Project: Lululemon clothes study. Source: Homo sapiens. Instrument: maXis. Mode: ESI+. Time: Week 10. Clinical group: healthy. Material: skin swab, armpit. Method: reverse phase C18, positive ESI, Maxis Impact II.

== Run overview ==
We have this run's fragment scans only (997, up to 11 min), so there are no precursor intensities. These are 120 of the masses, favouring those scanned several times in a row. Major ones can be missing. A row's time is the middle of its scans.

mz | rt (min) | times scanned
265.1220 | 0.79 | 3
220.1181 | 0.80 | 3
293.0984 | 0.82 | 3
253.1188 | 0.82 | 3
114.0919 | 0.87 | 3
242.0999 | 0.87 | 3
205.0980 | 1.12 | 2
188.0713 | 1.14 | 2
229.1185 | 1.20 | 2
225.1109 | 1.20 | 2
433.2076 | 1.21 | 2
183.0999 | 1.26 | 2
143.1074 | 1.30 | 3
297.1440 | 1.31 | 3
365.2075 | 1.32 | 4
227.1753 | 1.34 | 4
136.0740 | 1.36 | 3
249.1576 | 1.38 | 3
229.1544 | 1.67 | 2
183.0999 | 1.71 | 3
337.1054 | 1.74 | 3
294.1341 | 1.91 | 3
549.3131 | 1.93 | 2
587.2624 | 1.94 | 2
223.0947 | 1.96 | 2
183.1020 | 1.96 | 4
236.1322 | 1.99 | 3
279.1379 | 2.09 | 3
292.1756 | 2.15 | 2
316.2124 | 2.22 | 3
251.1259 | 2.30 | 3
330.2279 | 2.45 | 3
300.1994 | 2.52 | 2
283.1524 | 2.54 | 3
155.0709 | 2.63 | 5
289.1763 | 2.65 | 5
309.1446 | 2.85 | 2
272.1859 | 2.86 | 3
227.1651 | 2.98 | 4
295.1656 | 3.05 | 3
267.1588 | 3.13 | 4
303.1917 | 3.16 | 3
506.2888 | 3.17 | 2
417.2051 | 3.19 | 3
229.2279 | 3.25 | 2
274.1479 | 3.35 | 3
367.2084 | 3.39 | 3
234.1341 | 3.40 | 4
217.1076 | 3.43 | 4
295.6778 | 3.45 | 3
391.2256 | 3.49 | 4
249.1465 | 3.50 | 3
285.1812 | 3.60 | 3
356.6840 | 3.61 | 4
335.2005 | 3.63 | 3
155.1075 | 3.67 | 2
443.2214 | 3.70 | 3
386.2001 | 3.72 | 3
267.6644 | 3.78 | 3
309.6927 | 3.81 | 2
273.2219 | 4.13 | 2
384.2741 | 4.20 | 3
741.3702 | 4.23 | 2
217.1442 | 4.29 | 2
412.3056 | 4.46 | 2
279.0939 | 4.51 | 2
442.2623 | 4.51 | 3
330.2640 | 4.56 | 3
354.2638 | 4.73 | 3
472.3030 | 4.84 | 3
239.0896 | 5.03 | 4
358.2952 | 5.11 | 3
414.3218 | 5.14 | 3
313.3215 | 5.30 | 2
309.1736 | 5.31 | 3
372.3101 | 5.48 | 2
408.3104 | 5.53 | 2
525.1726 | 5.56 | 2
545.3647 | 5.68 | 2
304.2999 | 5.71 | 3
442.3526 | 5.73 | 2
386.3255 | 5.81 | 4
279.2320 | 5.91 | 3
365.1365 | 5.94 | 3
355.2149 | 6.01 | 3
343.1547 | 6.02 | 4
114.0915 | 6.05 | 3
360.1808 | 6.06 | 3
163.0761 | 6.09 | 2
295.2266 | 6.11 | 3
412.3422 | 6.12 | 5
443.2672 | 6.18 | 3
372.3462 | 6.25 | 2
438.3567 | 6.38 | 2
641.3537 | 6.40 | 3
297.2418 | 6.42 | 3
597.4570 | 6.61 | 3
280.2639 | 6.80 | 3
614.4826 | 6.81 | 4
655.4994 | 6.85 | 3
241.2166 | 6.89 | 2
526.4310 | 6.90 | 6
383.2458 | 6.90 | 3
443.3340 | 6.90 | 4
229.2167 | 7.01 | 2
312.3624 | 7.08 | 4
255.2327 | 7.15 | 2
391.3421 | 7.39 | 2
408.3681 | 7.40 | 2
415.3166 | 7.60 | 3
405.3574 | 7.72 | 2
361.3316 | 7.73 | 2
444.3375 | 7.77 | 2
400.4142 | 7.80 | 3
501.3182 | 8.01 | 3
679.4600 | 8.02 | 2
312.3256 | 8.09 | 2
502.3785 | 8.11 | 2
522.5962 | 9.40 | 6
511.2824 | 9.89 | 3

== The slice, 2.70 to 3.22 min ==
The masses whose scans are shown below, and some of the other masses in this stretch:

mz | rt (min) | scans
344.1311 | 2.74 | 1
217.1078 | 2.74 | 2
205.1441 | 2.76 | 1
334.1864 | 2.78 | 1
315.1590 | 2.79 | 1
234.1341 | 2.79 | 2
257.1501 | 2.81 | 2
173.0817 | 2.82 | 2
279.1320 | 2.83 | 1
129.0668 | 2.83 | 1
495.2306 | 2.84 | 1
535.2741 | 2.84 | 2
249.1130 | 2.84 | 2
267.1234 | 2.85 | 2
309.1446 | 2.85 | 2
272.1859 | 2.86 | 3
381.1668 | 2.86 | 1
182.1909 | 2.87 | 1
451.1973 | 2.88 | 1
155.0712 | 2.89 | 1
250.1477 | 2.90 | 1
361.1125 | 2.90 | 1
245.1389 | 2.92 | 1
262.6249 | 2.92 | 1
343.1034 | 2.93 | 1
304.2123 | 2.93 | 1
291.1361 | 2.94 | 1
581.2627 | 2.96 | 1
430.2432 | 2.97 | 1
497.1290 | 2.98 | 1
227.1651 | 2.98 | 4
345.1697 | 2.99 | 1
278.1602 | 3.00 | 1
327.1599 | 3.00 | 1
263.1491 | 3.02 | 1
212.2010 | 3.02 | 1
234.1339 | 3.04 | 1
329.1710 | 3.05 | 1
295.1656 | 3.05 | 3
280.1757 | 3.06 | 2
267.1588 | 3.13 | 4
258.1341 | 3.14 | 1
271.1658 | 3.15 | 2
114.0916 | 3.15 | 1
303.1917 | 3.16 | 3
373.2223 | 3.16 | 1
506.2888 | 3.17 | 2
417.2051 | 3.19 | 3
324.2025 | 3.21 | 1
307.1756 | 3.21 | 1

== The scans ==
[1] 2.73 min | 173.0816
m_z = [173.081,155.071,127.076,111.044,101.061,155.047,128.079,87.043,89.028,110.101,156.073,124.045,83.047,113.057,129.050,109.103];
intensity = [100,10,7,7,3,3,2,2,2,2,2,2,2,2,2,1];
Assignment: Ion C8H13O4+, likely [M+H]+ of C8H12O4; structure open. Confidence 0.81.
Ranked candidates for C8H12O4 [M+H]+:
3,4-dimethoxy-5-hydroxybenzaldehyde, COC(=CO)C(=CCC=O)OC (0.11)
6,7-dioxooctanoic acid, CC(=O)C(=O)CCCCC(=O)O (0.04)
other (0.85)
Fragment ions:
173.081: C8H13O4+ (precursor)
155.071: C8H11O3+ (H2O lost)
127.076: C7H11O2+ (CH2O2 lost)
111.044: C6H7O2+ (C2H6O2 lost)
101.061: C5H9O2+ (C3H4O2 lost)
87.043: C4H7O2+ (C4H6O2 lost)
83.047: C5H7O+ (C3H6O3 lost)

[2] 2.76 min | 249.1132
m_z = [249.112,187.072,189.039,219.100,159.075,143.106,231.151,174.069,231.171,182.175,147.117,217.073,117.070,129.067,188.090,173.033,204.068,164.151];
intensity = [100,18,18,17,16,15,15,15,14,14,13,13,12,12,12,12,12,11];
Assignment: Tentative composition C14H17O4+. This scan alone may not settle the call. Some main peaks are unassigned, so the spectrum may be mixed.

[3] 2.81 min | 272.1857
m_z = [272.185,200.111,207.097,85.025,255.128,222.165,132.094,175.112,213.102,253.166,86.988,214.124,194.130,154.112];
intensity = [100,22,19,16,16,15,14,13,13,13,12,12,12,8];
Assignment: Ion formula C14H26NO4+; adduct and structure open. This scan alone may not settle the call.

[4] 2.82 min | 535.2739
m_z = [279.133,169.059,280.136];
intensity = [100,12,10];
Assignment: Tentative composition C24H40N4NaO8+. Confidence 0.80.

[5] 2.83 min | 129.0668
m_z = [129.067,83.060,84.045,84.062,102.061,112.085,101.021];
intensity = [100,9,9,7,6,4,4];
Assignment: Tentative composition C5H9N2O2+. May be an in-source fragment.

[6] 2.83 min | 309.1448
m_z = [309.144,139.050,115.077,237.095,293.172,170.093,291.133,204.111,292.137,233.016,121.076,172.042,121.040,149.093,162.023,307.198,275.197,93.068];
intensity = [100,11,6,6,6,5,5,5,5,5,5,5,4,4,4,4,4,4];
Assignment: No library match. No formula scored well. Neutral losses: H2O to 291.133.

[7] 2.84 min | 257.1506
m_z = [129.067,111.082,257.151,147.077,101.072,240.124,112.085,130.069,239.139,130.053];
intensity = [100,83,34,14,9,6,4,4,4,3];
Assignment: Ion C12H21N2O4+, likely [M+H]+ of C12H20N2O4; structure open. Confidence 0.98. Likely class: Carboxylic acids and derivatives.
Fragment ions:
257.151: C12H21N2O4+ (precursor)
240.124: C12H18NO4+ (NH3 lost)
147.077: C5H11N2O3+ (C7H10O lost)
129.067: C5H9N2O2+ (C7H12O2 lost)
111.082: C7H11O+ (C5H10N2O3 lost)
101.072: C4H9N2O+ (C8H12O3 lost)

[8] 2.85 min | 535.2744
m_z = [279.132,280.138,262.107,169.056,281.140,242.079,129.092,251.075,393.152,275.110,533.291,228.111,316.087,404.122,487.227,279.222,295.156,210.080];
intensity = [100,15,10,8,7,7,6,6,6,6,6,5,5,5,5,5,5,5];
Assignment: Appears at about the same time as scan 7, and the two masses fit one molecule, C12H20N2O4, as [M+H]+ there and [2M+Na]+ here. So this ion is probably C24H40N4NaO8+.
Fragment ions:
129.092: C7H13O2+

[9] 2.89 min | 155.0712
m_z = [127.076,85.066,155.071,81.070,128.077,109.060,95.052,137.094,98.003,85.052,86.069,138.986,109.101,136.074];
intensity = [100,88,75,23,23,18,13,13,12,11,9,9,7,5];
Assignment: Comes out with scan 1, and together they fit one molecule, C8H12O4, as [M+H]+ there and [M+H-H2O]+ here. So this ion is probably C8H11O3+.
Fragment ions:
155.071: C8H11O3+ (precursor)
127.076: C7H11O2+ (CO lost)
85.066: C5H9O+ (C3H2O2 lost)
81.070: C6H9+ (C2H2O3 lost)

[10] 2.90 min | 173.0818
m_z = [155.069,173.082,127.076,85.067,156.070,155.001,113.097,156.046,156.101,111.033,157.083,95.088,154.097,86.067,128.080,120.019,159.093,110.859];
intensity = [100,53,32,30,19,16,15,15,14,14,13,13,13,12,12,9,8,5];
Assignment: Ion C8H13O4+, likely [M+H]+ of C8H12O4; structure open. This scan alone may not settle the call. Confidence 0.83.
Ranked candidates for C8H12O4 [M+H]+:
1,2-Cyclohexanedicarboxylic acid, O=C(O)C1CCCCC1C(=O)O (0.12)
1,4-Cyclohexanedicarboxylic acid, O=C(O)C1CCC(C(=O)O)CC1 (0.06)
other (0.82)
Fragment ions:
173.082: C8H13O4+ (precursor)
155.069: C8H11O3+ (H2O lost)
127.076: C7H11O2+ (CH2O2 lost)
85.067: C5H9O+ (C3H4O3 lost)

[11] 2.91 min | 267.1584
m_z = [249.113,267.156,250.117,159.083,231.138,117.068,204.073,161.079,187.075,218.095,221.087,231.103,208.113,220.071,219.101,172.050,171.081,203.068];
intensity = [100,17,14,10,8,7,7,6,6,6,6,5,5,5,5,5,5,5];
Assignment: Tentative composition C15H23O4+. This scan alone may not settle the call. Some main peaks are unassigned, so the spectrum may be mixed.

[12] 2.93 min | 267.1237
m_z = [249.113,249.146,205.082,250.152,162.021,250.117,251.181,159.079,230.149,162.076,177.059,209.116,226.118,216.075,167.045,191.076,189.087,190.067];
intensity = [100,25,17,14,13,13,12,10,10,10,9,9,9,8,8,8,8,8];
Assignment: Ion formula C14H19O5+; adduct and structure open. This scan alone may not settle the call. Confidence 0.92.
Fragment ions:
249.113: C14H17O4+ (H2O lost)
209.116: C12H17O3+ (C2H2O2 lost)
159.079: C11H11O+ (C3H8O4 lost)

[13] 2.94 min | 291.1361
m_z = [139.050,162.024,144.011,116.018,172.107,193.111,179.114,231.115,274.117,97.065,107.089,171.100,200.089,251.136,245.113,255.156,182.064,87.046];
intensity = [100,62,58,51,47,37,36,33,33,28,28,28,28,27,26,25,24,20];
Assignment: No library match. No formula scored well. Neutral losses: C2H4O2 to 231.115. Low-mass fragments fit 87.046 C4H7O2+.

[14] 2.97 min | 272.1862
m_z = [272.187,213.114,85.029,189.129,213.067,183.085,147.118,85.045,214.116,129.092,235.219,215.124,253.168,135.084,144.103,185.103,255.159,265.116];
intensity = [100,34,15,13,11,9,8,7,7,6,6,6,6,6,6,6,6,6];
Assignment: Lipid: CAR 7:1 (C14H25NO4, [M+H]+).
Fragment ions:
272.187: C14H26NO4+ (precursor)
255.159: C14H23O4+ (NH3 lost)
213.114: C11H17O4+ (C3H9N lost)
189.129: C13H17O+
147.118: C11H15+
144.103: C7H14NO2+ (C7H12O2 lost)
129.092: C7H13O2+ (C7H13NO2 lost)
85.029: C4H5O2+ (C10H21NO2 lost)

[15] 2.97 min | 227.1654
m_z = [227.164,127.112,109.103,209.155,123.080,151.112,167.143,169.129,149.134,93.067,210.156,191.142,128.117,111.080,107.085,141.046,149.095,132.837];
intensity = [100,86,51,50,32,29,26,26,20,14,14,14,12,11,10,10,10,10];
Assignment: Ion C13H23O3+, likely [M+H]+ of C13H22O3; structure open. Confidence 0.90.
Fragment ions:
227.164: C13H23O3+ (precursor)
209.155: C13H21O2+ (H2O lost)
191.142: C13H19O+ (2 H2O lost)
167.143: C11H19O+ (C2H4O2 lost)
151.112: C10H15O+ (C3H8O2 lost)
149.134: C11H17+ (C2H6O3 lost)
149.095: C10H13O+
127.112: C8H15O+ (C5H8O2 lost)
123.080: C8H11O+ (C5H12O2 lost)
111.080: C7H11O+ (C6H12O2 lost)
109.103: C8H13+ (C5H10O3 lost)
107.085: C8H11+ (C5H12O3 lost)

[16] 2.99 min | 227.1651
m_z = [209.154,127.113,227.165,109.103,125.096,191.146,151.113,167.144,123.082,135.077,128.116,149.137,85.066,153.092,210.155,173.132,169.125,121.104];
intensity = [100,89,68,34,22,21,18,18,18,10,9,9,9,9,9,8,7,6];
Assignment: Ion formula C13H23O3+; adduct and structure open. Confidence 1.00.
Fragment ions:
227.165: C13H23O3+ (precursor)
209.154: C13H21O2+ (H2O lost)
173.132: C13H17+ (3 H2O lost)
167.144: C11H19O+ (C2H4O2 lost)
153.092: C9H13O2+ (C4H10O lost)
151.113: C10H15O+ (C3H8O2 lost)
127.113: C8H15O+ (C5H8O2 lost)
125.096: C8H13O+ (C5H10O2 lost)
123.082: C8H11O+ (C5H12O2 lost)
109.103: C8H13+ (C5H10O3 lost)
85.066: C5H9O+ (C8H14O2 lost)

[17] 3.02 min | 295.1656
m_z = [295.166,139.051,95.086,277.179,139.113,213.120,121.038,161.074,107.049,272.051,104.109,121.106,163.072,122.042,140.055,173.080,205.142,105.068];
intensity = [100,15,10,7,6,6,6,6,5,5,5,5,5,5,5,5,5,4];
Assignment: Ion formula C15H23N2O4+; adduct and structure open. This scan alone may not settle the call.

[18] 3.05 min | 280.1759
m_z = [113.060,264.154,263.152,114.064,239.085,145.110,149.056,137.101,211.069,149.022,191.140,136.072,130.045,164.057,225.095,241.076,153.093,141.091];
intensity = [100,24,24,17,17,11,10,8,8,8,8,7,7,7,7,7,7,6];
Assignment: Tentative composition C12H26NO6+. This scan alone may not settle the call. Confidence 0.74.
Fragment ions:
263.152: C12H23O6+ (NH3 lost)
164.057: C5H10NO5+ (C7H16O lost)
153.093: C9H13O2+
141.091: C8H13O2+
113.060: C6H9O2+

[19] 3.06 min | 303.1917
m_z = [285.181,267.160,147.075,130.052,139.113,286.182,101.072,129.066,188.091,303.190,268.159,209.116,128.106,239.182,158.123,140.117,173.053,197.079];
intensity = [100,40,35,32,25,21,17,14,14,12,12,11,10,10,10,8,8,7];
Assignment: Ion C14H27N2O5+, likely [M+H]+ of C14H26N2O5; structure open. Confidence 0.94.
Fragment ions:
303.190: C14H27N2O5+ (precursor)
285.181: C14H25N2O4+ (H2O lost)
209.116: C12H17O3+
188.091: C8H14NO4+ (C6H13NO lost)
147.075: C5H11N2O3+ (C9H16O2 lost)
139.113: C9H15O+ (C5H12N2O4 lost)
130.052: C5H8NO3+ (C9H19NO2 lost)
129.066: C5H9N2O2+ (C9H18O3 lost)
128.106: C7H14NO+ (C7H13NO4 lost)
101.072: C4H9N2O+

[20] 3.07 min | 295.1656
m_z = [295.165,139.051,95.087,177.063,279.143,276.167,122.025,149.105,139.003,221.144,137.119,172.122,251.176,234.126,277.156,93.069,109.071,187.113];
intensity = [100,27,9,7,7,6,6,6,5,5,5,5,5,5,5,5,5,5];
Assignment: Ion C15H23N2O4+, likely [M+H]+ of C15H22N2O4; structure open. This scan alone may not settle the call. Confidence 0.79.
Fragment ions:
295.165: C15H23N2O4+ (precursor)
277.156: C15H21N2O3+ (H2O lost)
251.176: C14H23N2O2+ (CO2 lost)
187.113: C13H15O+ (C2H8N2O3 lost)
139.051: C6H7N2O2+ (C9H16O2 lost)
122.025: C6H4NO2+ (C9H19NO2 lost)
95.087: C7H11+
93.069: C7H9+

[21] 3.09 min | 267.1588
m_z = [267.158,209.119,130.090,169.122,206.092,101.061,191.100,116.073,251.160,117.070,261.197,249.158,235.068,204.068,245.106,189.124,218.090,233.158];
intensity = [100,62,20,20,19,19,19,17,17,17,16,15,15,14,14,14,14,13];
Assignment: Tentative composition C15H23O4+.

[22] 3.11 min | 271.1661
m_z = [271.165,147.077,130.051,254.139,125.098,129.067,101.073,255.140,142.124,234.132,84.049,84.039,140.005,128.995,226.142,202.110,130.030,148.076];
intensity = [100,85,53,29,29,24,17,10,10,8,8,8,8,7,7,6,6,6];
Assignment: Ion formula C13H23N2O4+; adduct and structure open. Confidence 0.94.
Fragment ions:
271.165: C13H23N2O4+ (precursor)
254.139: C13H20NO4+ (NH3 lost)
226.142: C12H20NO3+ (CH3NO lost)
148.076: C9H10NO+
147.077: C5H11N2O3+ (C8H12O lost)
142.124: C8H16NO+ (C5H7NO3 lost)
130.051: C5H8NO3+ (C8H15NO lost)
129.067: C5H9N2O2+ (C8H14O2 lost)
125.098: C8H13O+ (C5H10N2O3 lost)

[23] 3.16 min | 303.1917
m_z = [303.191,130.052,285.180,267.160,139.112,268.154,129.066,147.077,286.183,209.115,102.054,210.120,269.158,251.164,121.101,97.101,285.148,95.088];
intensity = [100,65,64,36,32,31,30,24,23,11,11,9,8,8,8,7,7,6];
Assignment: Ion C14H27N2O5+, likely [M+H]+ of C14H26N2O5; structure open. Confidence 0.94.
Fragment ions:
303.191: C14H27N2O5+ (precursor)
285.180: C14H25N2O4+ (H2O lost)
268.154: C14H22NO4+ (H2O + NH3 lost)
147.077: C5H11N2O3+ (C9H16O2 lost)
139.112: C9H15O+ (C5H12N2O4 lost)
130.052: C5H8NO3+ (C9H19NO2 lost)
129.066: C5H9N2O2+ (C9H18O3 lost)
121.101: C9H13+ (C5H14N2O5 lost)
102.054: C4H8NO2+
97.101: C7H13+

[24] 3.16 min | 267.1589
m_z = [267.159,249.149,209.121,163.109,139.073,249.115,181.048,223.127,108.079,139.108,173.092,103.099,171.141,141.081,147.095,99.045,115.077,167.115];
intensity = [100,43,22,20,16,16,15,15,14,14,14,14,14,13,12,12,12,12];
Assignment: Tentative composition C15H23O4+. Some main peaks are unassigned, so the spectrum may be mixed.

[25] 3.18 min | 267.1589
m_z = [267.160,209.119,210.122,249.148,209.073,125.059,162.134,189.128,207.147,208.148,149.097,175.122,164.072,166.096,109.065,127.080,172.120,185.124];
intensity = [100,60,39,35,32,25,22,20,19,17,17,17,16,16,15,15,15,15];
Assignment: Ion formula C15H23O4+; adduct and structure open.

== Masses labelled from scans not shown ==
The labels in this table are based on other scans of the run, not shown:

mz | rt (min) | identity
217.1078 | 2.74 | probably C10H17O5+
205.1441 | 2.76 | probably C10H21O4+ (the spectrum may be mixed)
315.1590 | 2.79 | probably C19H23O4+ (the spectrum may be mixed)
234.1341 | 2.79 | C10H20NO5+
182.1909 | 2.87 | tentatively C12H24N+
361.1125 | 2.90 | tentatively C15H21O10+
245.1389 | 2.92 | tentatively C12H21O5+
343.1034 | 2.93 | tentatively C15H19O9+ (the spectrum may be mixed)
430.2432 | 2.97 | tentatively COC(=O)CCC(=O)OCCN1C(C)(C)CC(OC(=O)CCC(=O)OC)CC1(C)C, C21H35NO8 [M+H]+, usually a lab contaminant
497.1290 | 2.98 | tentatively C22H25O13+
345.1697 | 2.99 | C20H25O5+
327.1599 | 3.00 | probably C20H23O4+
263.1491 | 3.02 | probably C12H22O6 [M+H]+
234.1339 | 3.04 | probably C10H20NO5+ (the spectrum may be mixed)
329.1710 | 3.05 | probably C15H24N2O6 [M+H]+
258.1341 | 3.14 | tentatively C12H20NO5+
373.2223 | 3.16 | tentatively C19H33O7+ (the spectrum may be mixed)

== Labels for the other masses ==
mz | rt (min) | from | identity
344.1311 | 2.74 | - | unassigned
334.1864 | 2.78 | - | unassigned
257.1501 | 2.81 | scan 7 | probably C12H20N2O4 [M+H]+
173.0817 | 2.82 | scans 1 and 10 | probably C8H12O4 [M+H]+
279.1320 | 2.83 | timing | probably [M+Na]+ of the molecule that gives 257.1501 (C12H20N2O4)
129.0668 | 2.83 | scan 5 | tentatively C5H9N2O2+
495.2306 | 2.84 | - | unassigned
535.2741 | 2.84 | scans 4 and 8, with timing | probably [2M+Na]+ of the molecule that gives 257.1501 (C12H20N2O4)
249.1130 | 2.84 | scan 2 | tentatively C14H17O4+ (the spectrum may be mixed)
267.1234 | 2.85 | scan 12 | probably C14H19O5+
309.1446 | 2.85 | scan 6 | unassigned
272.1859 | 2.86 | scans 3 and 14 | CAR 7:1, C14H25NO4 [M+H]+
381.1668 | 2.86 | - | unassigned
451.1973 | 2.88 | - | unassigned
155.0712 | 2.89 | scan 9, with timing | probably [M+H-H2O]+ of the molecule that gives 173.0817 (C8H12O4)
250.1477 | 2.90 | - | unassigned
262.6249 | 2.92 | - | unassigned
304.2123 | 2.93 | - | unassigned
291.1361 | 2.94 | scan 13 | unassigned
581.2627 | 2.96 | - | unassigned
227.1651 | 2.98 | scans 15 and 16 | probably C13H22O3 [M+H]+
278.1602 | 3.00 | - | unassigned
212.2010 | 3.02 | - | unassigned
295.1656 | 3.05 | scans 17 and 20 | probably C15H22N2O4 [M+H]+
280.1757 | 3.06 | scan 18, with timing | probably [M+NH4]+ of the molecule that gives 263.1491 (C12H22O6)
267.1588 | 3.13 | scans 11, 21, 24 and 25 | tentatively C15H23O4+ (the spectrum may be mixed)
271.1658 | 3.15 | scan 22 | C13H23N2O4+
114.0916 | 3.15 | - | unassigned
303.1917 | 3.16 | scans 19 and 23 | probably C14H26N2O5 [M+H]+
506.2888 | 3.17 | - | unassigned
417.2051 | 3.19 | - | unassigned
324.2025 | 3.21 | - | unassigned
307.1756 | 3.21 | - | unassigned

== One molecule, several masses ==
- At 2.81 min, 3 masses probably come from one molecule, C12H20N2O4: 257.1501 [M+H]+, 279.1320 [M+Na]+ and 535.2741 [2M+Na]+.
- At 2.82 min, 2 masses probably come from one molecule, C8H12O4: 173.0817 [M+H]+ and 155.0712 [M+H-H2O]+.
- At 3.02 min, 2 masses probably come from one molecule, C12H22O6: 263.1491 [M+H]+ and 280.1757 [M+NH4]+.